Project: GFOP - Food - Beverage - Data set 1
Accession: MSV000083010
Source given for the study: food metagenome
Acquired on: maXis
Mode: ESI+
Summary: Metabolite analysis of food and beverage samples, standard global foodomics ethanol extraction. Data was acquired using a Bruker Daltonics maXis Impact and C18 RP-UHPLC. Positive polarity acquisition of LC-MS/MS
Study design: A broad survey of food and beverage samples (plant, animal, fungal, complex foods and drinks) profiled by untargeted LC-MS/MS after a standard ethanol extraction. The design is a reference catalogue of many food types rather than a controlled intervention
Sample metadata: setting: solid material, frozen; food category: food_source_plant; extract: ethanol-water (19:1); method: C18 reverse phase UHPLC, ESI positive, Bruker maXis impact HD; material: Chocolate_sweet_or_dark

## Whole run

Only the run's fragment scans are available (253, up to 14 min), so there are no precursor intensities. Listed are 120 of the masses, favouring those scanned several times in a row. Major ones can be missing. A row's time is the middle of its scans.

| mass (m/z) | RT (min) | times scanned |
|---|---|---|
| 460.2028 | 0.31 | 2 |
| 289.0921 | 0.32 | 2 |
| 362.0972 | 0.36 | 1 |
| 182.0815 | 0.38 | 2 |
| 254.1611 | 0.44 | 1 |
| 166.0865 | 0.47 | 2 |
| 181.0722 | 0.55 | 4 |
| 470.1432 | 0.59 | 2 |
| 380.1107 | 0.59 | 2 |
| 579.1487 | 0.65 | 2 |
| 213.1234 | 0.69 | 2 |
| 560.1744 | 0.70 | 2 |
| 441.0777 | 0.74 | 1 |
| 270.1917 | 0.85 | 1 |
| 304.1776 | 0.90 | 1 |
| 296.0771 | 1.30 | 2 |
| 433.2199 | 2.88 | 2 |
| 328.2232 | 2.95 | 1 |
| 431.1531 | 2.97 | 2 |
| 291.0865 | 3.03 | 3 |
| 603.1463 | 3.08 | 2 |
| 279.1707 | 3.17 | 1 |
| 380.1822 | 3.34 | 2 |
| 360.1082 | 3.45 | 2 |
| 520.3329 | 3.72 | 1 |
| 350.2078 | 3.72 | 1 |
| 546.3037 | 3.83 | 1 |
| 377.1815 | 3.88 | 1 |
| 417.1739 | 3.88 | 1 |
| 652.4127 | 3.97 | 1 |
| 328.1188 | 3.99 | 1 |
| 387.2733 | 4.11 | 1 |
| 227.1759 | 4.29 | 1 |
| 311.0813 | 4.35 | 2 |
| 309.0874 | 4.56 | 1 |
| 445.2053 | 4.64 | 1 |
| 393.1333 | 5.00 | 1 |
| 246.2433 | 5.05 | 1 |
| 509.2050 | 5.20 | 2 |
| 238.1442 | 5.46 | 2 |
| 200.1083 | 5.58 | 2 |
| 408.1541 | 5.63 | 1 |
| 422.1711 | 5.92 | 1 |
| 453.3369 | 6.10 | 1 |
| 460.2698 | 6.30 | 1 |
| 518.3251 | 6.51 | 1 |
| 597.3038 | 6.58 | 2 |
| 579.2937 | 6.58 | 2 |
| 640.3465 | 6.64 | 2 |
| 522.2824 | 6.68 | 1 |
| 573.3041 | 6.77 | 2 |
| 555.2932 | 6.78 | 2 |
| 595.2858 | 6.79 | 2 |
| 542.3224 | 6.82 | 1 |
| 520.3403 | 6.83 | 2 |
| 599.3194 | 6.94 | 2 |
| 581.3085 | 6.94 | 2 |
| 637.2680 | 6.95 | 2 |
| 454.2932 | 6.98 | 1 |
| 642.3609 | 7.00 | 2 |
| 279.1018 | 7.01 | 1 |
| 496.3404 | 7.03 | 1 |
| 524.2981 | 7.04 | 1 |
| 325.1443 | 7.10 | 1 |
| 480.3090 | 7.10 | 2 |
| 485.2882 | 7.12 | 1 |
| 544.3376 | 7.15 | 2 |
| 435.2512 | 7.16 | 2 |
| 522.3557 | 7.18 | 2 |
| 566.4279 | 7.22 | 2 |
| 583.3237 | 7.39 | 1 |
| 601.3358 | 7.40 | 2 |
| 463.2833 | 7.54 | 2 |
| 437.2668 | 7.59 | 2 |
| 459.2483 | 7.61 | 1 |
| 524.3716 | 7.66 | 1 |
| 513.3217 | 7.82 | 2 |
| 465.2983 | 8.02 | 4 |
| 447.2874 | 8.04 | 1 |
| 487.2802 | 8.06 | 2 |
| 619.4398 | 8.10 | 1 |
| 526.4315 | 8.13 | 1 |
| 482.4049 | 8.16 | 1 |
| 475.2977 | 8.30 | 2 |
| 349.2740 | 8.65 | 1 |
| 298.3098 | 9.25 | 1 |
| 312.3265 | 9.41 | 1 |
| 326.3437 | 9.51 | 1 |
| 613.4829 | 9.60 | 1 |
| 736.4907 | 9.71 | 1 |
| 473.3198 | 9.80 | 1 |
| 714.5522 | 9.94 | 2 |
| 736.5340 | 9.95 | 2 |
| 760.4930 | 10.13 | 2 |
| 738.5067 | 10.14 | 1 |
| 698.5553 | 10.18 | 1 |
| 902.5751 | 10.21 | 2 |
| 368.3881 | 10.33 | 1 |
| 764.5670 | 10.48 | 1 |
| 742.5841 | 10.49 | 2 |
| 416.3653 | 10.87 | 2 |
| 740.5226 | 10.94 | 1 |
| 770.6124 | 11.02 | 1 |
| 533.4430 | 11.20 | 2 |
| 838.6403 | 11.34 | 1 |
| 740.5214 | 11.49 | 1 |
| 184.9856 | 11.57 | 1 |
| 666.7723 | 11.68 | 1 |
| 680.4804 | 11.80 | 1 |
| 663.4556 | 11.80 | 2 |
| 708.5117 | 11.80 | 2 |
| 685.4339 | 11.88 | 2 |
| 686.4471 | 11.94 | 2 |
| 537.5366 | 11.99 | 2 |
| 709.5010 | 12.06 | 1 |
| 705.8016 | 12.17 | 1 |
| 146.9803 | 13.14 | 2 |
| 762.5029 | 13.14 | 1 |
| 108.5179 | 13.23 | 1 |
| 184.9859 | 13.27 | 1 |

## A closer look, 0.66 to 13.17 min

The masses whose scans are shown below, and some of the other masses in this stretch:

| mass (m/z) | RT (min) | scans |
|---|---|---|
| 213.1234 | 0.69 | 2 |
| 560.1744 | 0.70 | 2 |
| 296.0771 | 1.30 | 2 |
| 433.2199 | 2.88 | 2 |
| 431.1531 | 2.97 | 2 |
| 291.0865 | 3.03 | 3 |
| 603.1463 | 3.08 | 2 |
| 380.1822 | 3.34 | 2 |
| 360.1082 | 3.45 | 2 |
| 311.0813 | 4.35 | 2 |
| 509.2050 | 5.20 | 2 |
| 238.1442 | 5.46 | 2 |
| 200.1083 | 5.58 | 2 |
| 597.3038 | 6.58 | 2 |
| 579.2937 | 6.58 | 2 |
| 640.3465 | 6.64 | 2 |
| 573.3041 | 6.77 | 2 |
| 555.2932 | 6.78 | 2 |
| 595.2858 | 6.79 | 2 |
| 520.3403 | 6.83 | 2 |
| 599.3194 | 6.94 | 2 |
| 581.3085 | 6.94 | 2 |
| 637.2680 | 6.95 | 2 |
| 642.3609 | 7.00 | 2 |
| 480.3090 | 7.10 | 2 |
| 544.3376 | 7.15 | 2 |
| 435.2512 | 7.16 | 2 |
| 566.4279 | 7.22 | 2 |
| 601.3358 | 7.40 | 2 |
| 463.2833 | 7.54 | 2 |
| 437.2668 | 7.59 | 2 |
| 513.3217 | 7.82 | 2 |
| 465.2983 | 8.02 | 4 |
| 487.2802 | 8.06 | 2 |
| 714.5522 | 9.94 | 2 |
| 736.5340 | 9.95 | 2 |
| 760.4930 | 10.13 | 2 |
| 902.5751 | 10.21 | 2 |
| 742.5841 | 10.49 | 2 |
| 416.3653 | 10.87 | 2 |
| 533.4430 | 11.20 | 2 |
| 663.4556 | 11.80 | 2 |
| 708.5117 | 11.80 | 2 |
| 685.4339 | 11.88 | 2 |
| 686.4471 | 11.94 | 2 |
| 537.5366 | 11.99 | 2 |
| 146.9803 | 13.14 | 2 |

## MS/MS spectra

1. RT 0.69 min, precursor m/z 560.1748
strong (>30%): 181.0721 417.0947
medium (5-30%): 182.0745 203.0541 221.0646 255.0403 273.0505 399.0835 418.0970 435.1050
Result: Best ion formula, uncertain: C22H35KNO13+. This ion alone may not settle the call.

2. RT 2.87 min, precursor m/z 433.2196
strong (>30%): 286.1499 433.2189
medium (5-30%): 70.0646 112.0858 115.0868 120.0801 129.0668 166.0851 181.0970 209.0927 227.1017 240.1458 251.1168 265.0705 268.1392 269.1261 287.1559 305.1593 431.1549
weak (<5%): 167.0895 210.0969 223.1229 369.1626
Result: Likely formula C20H28N6O5 ([M+H]+, ion C20H29N6O5+).

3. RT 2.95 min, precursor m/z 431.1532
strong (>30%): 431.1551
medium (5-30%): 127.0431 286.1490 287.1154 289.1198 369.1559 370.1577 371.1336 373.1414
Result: Composition C17H28NaO11+; not identified further. A better scan would help confirm this.

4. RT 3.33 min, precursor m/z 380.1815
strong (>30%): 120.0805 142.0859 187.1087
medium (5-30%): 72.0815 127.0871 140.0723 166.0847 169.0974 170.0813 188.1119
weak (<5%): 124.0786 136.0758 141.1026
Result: Likely Asp-Val-Phe, CC(C)C(NC(=O)C(N)CC(=O)O)C(=O)NC(Cc1ccccc1)C(=O)O or a close isomer (C18H25N3O6, [M+H]+). Class: Polypeptides.
Peak formulas, by exact mass:
  m/z 187.1087 C8H15N2O3+
  m/z 170.0813 C8H12NO3+
  m/z 169.0974 C8H13N2O2+
  m/z 142.0859 C7H12NO2+
  m/z 127.0871 C6H11N2O+
  m/z 120.0805 C8H10N+
  m/z 72.0815 C4H10N+

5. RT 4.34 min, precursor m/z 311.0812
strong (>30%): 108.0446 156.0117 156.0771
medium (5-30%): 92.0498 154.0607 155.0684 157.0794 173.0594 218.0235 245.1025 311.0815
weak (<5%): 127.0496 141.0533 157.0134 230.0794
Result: [M+H]+ of C12H14N4O4S, probably Sulfadimethoxine, COc1cc(NS(=O)(=O)c2ccc(N)cc2)nc(OC)n1. Class: Benzene and substituted derivatives.
Structure candidates for C12H14N4O4S [M+H]+, most likely first:
  Sulfadimethoxine, COc1cc(NS(=O)(=O)c2ccc(N)cc2)nc(OC)n1: 79%
  sulphamoprine, COc1cc(OC)nc(NS(=O)(=O)c2ccc(N)cc2)n1: 9%
  Sulfadoxine, COc1ncnc(NS(=O)(=O)c2ccc(N)cc2)c1OC: 5%
  none of these: 7%
Peak formulas, by exact mass:
  m/z 311.0815 C12H15N4O4S+ (precursor)
  m/z 218.0235 C6H8N3O4S+ (*S(=O)(=O)Nc1cc(OC)nc(OC)n1)
  m/z 156.0771 C6H10N3O2+ (*Nc1cc(OC)nc(OC)n1)
  m/z 156.0117 C6H6NO2S+ (*S(=O)(=O)c1ccc(N)cc1)
  m/z 154.0607 C6H8N3O2+ (*Nc1cc(OC)nc(OC)n1)
  m/z 108.0446 C6H6NO+
  m/z 92.0498 C6H6N+ (*c1ccc(N)cc1)

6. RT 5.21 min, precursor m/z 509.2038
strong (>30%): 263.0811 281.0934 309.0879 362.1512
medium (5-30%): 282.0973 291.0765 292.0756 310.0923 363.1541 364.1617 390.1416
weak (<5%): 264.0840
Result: Likely formula C26H28N4O7 ([M+H]+, ion C26H29N4O7+).
Structure candidates for C26H28N4O7 [M+H]+, most likely first:
  CC(C)C(NC(=O)CN1C(=O)c2ccccc2N2C(=O)c3ccccc3C12)C(=O)NC(C(=O)O)C(C)O (in silico): 11%
  CC(C)C(NC(=O)c1cc2c([nH]c3ccccc32)c(-c2ccc(CO)o2)n1)C(=O)NC(C(=O)O)C(C)O (in silico): 3%
  none of these: 86%
Peak formulas, by exact mass:
  m/z 362.1512 C21H20N3O3+
  m/z 309.0879 C17H13N2O4+
  m/z 291.0765 C17H11N2O3+
  m/z 281.0934 C16H13N2O3+
  m/z 263.0811 C16H11N2O2+

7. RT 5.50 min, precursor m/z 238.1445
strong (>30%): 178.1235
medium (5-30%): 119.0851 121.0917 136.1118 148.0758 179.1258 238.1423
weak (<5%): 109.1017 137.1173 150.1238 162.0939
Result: Likely formula C13H19NO3 ([M+H]+, ion C13H20NO3+).
Peak formulas, by exact mass:
  m/z 238.1423 C13H20NO3+ (precursor)
  m/z 178.1235 C11H16NO+ loss of C2H4O2
  m/z 148.0758 C9H10NO+ loss of C4H10O2
  m/z 136.1118 C9H14N+
  m/z 119.0851 C9H11+
  m/z 109.1017 C8H13+

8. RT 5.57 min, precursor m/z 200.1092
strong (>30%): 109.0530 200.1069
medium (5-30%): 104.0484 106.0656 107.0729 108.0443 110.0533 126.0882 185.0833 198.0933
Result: Low-mass fragments fit 106.0656 C7H8N+.

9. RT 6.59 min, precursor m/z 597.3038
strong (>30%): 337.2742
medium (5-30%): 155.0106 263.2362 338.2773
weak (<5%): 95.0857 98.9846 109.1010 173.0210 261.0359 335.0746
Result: A weak lead: LPI 18:2, C27H49O12P, [M+H]+.
Peak formulas, by exact mass:
  m/z 337.2742 C21H37O3+
  m/z 335.0746 C9H20O11P+
  m/z 173.0210 C3H10O6P+
  m/z 155.0106 C3H8O5P+
  m/z 98.9846 H4O4P+

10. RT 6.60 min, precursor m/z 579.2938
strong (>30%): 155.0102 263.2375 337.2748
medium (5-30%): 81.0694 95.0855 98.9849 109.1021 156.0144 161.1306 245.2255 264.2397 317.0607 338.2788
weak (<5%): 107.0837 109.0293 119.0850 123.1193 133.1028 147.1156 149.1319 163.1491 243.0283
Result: Appears at about the same time as scan 9, and together they fit one molecule, C27H49O12P, as [M+H]+ there and [M+H-H2O]+ here. That would make the ion C27H48O11P+.
Peak formulas, by exact mass:
  m/z 337.2748 C21H37O3+
  m/z 263.2375 C18H31O+
  m/z 163.1491 C12H19+
  m/z 155.0102 C3H8O5P+
  m/z 119.0850 C9H11+
  m/z 109.1021 C8H13+
  m/z 98.9849 H4O4P+
  m/z 95.0855 C7H11+
  m/z 81.0694 C6H9+

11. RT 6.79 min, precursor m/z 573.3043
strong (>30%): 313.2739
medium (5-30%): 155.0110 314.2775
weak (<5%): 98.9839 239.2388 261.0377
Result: Probably LPI 16:0, C25H49O12P, as [M+H]+.
Peak formulas, by exact mass:
  m/z 313.2739 C19H37O3+
  m/z 155.0110 C3H8O5P+

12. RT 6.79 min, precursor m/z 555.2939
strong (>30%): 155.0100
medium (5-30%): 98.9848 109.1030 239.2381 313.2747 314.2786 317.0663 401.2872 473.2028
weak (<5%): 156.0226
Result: Probably LPI 16:0, C25H49O12P, as [M+H-H2O]+.
Peak formulas, by exact mass:
  m/z 313.2747 C19H37O3+
  m/z 239.2381 C16H31O+
  m/z 155.0100 C3H8O5P+
  m/z 98.9848 H4O4P+

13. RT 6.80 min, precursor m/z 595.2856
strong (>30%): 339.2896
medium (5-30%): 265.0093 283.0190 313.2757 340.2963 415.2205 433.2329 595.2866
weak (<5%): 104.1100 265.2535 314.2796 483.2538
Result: Elutes with scan 11, and together they fit one molecule, C25H49O12P, as [M+H]+ there and [M+Na]+ here. A weak lead: LPI 16:0, C25H49O12P, [M+Na]+.
Peak formulas, by exact mass:
  m/z 595.2866 C25H49NaO12P+ (precursor)
  m/z 433.2329 C19H39NaO7P+
  m/z 339.2896 C21H39O3+
  m/z 283.0190 C6H13NaO9P+
  m/z 265.2535 C18H33O+
  m/z 265.0093 C6H11NaO8P+

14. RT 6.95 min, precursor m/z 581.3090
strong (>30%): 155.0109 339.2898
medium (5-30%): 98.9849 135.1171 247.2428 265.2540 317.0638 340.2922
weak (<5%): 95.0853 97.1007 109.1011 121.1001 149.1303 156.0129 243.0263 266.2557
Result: A weak lead: LPI 18:1, C27H51O12P, [M+H-H2O]+.
Peak formulas, by exact mass:
  m/z 339.2898 C21H39O3+
  m/z 317.0638 C9H18O10P+
  m/z 265.2540 C18H33O+
  m/z 247.2428 C18H31+
  m/z 155.0109 C3H8O5P+
  m/z 135.1171 C10H15+
  m/z 98.9849 H4O4P+
  m/z 97.1007 C7H13+
  m/z 95.0853 C7H11+

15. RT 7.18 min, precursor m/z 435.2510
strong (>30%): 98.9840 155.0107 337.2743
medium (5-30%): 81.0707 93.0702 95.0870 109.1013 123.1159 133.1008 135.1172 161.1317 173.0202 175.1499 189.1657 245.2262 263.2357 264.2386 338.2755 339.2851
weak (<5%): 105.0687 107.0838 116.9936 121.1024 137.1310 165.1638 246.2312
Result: A weak lead: LPA 18:2, C21H39O7P, [M+H]+.
Peak formulas, by exact mass:
  m/z 337.2743 C21H37O3+ loss of H3PO4
  m/z 245.2262 C18H29+
  m/z 165.1638 C12H21+
  m/z 155.0107 C3H8O5P+
  m/z 135.1172 C10H15+
  m/z 133.1008 C10H13+
  m/z 109.1013 C8H13+
  m/z 98.9840 H4O4P+
  m/z 93.0702 C7H9+
  m/z 81.0707 C6H9+

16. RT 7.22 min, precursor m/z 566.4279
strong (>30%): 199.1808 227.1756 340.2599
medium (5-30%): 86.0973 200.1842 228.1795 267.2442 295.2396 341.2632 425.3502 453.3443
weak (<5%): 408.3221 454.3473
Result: Likely formula C30H55N5O5 ([M+H]+, ion C30H56N5O5+). Class: Carboxylic acids and derivatives.
Structure candidates for C30H55N5O5 [M+H]+, most likely first:
  CC(C)CC1NC(=O)C(CC(C)C)NC(=O)C(CC(C)C)NC(=O)C(CC(C)C)NC(=O)C(CC(C)C)NC1=O: 19%
  Viscumamide, CCC(C)C1NC(=O)C(CC(C)C)NC(=O)C(C(C)CC)NC(=O)C(CC(C)C)NC(=O)C(CC(C)C)NC1=O: 13%
  Clavatustide C, CCC(C)C1NC(=O)C(CC(C)C)NC(=O)C(CC(C)C)NC(=O)C(CC(C)C)NC(=O)C(C(C)CC)NC1=O: 7%
  Cyclo-(L-Ile-Leu-Leu-Leu-Leu), CCC(C)C1NC(=O)C(CC(C)C)NC(=O)C(CC(C)C)NC(=O)C(CC(C)C)NC(=O)C(CC(C)C)NC1=O: 7%
  none of these: 54%
Peak formulas, by exact mass:
  m/z 453.3443 C24H45N4O4+
  m/z 425.3502 C23H45N4O3+
  m/z 340.2599 C18H34N3O3+
  m/z 267.2442 C16H31N2O+
  m/z 227.1756 C12H23N2O2+
  m/z 199.1808 C11H23N2O+
  m/z 86.0973 C5H12N+

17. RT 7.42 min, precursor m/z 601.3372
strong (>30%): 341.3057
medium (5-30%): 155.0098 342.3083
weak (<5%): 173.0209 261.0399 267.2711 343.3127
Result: Probably LPI 18:0, C27H53O12P, as [M+H]+.
Peak formulas, by exact mass:
  m/z 341.3057 C21H41O3+
  m/z 155.0098 C3H8O5P+

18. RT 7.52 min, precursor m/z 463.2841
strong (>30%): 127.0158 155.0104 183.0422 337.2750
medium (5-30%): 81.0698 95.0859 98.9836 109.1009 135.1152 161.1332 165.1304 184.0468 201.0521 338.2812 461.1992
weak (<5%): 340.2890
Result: [M+H]+ of C23H43O7P; a weak lead is CCCCCC=CCC=CCCCCCCCC(=O)OCC(O)COP(=O)(O)OCC or something close to it. Class: Glycerophospholipids.
Peak formulas, by exact mass:
  m/z 337.2750 C21H37O3+
  m/z 201.0521 C5H14O6P+
  m/z 183.0422 C5H12O5P+
  m/z 161.1332 C12H17+
  m/z 155.0104 C3H8O5P+
  m/z 127.0158 C2H8O4P+
  m/z 109.1009 C8H13+
  m/z 98.9836 H4O4P+
  m/z 95.0859 C7H11+
  m/z 81.0698 C6H9+

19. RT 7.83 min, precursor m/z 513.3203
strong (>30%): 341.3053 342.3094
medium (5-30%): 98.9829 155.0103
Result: Probably LPG 18:0, C24H49O9P, as [M+H]+.
Peak formulas, by exact mass:
  m/z 341.3053 C21H41O3+
  m/z 155.0103 C3H8O5P+

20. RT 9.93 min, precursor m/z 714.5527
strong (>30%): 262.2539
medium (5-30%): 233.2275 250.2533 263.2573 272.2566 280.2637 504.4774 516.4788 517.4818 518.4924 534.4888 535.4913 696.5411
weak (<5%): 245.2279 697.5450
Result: A weak lead: HexCer 34:2;O3, C40H75NO9, [M+H]+.
Peak formulas, by exact mass:
  m/z 696.5411 C40H74NO8+ loss of H2O
  m/z 534.4888 C34H64NO3+
  m/z 518.4924 C34H64NO2+
  m/z 516.4788 C34H62NO2+
  m/z 504.4774 C33H62NO2+
  m/z 280.2637 C18H34NO+
  m/z 262.2539 C18H32N+
  m/z 250.2533 C17H32N+
  m/z 233.2275 C17H29+

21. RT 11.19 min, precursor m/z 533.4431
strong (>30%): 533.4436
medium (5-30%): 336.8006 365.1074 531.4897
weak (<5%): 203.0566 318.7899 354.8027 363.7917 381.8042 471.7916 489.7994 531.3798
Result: Best ion formula, uncertain: C34H58N2NaO+. This ion alone may not settle the call.

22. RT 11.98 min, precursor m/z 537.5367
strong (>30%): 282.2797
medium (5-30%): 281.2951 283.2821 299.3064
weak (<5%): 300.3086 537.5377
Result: [M+H]+ of C34H68N2O2; a weak lead is N-[2-(hexadecanoylamino)ethyl]hexadecanamide, CCCCCCCCCCCCCCCC(=O)NCCNC(=O)CCCCCCCCCCCCCCC or something close to it. Class: Fatty Acyls.
Peak formulas, by exact mass:
  m/z 537.5377 C34H69N2O2+ (precursor)
  m/z 299.3064 C18H39N2O+
  m/z 282.2797 C18H36NO+
  m/z 281.2951 C18H37N2+

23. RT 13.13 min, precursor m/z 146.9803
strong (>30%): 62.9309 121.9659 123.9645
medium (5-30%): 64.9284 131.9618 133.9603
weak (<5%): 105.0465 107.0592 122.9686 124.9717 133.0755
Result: Reads as inorganic or metal-containing ion.

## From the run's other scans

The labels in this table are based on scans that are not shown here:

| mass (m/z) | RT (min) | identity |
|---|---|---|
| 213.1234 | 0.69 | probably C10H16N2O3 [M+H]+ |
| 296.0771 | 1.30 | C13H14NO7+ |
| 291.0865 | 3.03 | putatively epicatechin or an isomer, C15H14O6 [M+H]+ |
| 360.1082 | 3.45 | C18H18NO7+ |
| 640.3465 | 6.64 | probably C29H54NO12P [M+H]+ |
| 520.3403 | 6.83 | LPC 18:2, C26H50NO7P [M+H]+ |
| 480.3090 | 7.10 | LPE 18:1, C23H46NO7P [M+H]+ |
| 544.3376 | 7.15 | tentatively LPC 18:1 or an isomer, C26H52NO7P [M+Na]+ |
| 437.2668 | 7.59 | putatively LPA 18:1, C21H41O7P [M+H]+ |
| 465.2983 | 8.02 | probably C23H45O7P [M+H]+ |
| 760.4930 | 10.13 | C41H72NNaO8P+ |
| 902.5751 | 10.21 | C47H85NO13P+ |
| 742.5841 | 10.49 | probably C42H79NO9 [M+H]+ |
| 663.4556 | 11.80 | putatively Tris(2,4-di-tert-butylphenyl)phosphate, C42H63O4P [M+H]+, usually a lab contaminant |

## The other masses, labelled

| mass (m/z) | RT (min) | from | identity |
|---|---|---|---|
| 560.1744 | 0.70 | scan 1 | tentatively C22H35KNO13+ |
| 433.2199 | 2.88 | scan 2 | probably C20H28N6O5 [M+H]+ |
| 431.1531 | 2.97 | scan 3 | probably C17H28NaO11+ |
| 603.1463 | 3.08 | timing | probably [2M+Na]+ of the molecule that gives 291.0865 (putatively epicatechin or an isomer) |
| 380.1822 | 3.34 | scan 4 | likely Asp-Val-Phe or an isomer, C18H25N3O6 [M+H]+ |
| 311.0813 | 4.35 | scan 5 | likely Sulfadimethoxine, C12H14N4O4S [M+H]+, often an added standard |
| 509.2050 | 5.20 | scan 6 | probably C26H28N4O7 [M+H]+ |
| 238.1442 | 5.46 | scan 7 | probably C13H19NO3 [M+H]+ |
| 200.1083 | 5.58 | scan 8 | unlabelled |
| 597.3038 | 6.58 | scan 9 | tentatively LPI 18:2, C27H49O12P [M+H]+ |
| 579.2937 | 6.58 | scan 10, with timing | probably [M+H-H2O]+ of the molecule that gives 597.3038 (tentatively LPI 18:2) |
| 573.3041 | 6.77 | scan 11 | likely LPI 16:0, C25H49O12P [M+H]+ |
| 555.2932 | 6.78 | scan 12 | likely LPI 16:0, C25H49O12P [M+H-H2O]+ |
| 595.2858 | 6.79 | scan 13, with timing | probably [M+Na]+ of the molecule that gives 573.3041 (likely LPI 16:0) |
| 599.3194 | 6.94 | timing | probably [M+H]+ of the molecule that gives 581.3085 (tentatively LPI 18:1) |
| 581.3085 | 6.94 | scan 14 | tentatively LPI 18:1, C27H51O12P [M+H-H2O]+ |
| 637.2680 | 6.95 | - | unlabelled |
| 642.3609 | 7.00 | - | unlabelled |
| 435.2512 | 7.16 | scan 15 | tentatively LPA 18:2, C21H39O7P [M+H]+ |
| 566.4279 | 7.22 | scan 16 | probably C30H55N5O5 [M+H]+ |
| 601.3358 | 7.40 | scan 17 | likely LPI 18:0, C27H53O12P [M+H]+ |
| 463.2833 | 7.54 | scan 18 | tentatively CCCCCC=CCC=CCCCCCCCC(=O)OCC(O)COP(=O)(O)OCC or an isomer, C23H43O7P [M+H]+ |
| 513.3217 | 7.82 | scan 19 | likely LPG 18:0, C24H49O9P [M+H]+ |
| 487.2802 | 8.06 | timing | probably [M+Na]+ of the molecule that gives 465.2983 (C23H45O7P) |
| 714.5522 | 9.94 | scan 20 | tentatively HexCer 34:2;O3, C40H75NO9 [M+H]+ |
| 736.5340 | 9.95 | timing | probably [M+Na]+ of the molecule that gives 714.5522 (tentatively HexCer 34:2;O3) |
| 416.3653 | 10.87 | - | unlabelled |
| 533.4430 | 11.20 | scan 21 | tentatively C34H58N2NaO+ |
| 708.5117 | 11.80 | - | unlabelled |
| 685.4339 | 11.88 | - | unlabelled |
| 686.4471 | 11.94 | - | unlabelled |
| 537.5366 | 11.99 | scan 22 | tentatively N-[2-(hexadecanoylamino)ethyl]hexadecanamide or an isomer, C34H68N2O2 [M+H]+, usually a lab contaminant |
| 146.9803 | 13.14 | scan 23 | probably an inorganic or metal-containing ion |

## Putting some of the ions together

- At 3.03 min, 2 masses probably come from one molecule, putatively epicatechin or an isomer (C15H14O6): 291.0865 [M+H]+ and 603.1463 [2M+Na]+.
- At 6.58 min, 2 masses probably come from one molecule, tentatively LPI 18:2 (C27H49O12P): 597.3038 [M+H]+ and 579.2937 [M+H-H2O]+.
- At 6.77 min, 2 masses probably come from one molecule, likely LPI 16:0 (C25H49O12P): 573.3041 [M+H]+ and 595.2858 [M+Na]+.
- At 6.94 min, 2 masses probably come from one molecule, tentatively LPI 18:1 (C27H51O12P): 581.3085 [M+H-H2O]+ and 599.3194 [M+H]+.
- At 8.02 min, 2 masses probably come from one molecule, C23H45O7P: 465.2983 [M+H]+ and 487.2802 [M+Na]+.
- At 9.94 min, 2 masses probably come from one molecule, tentatively HexCer 34:2;O3 (C40H75NO9): 714.5522 [M+H]+ and 736.5340 [M+Na]+.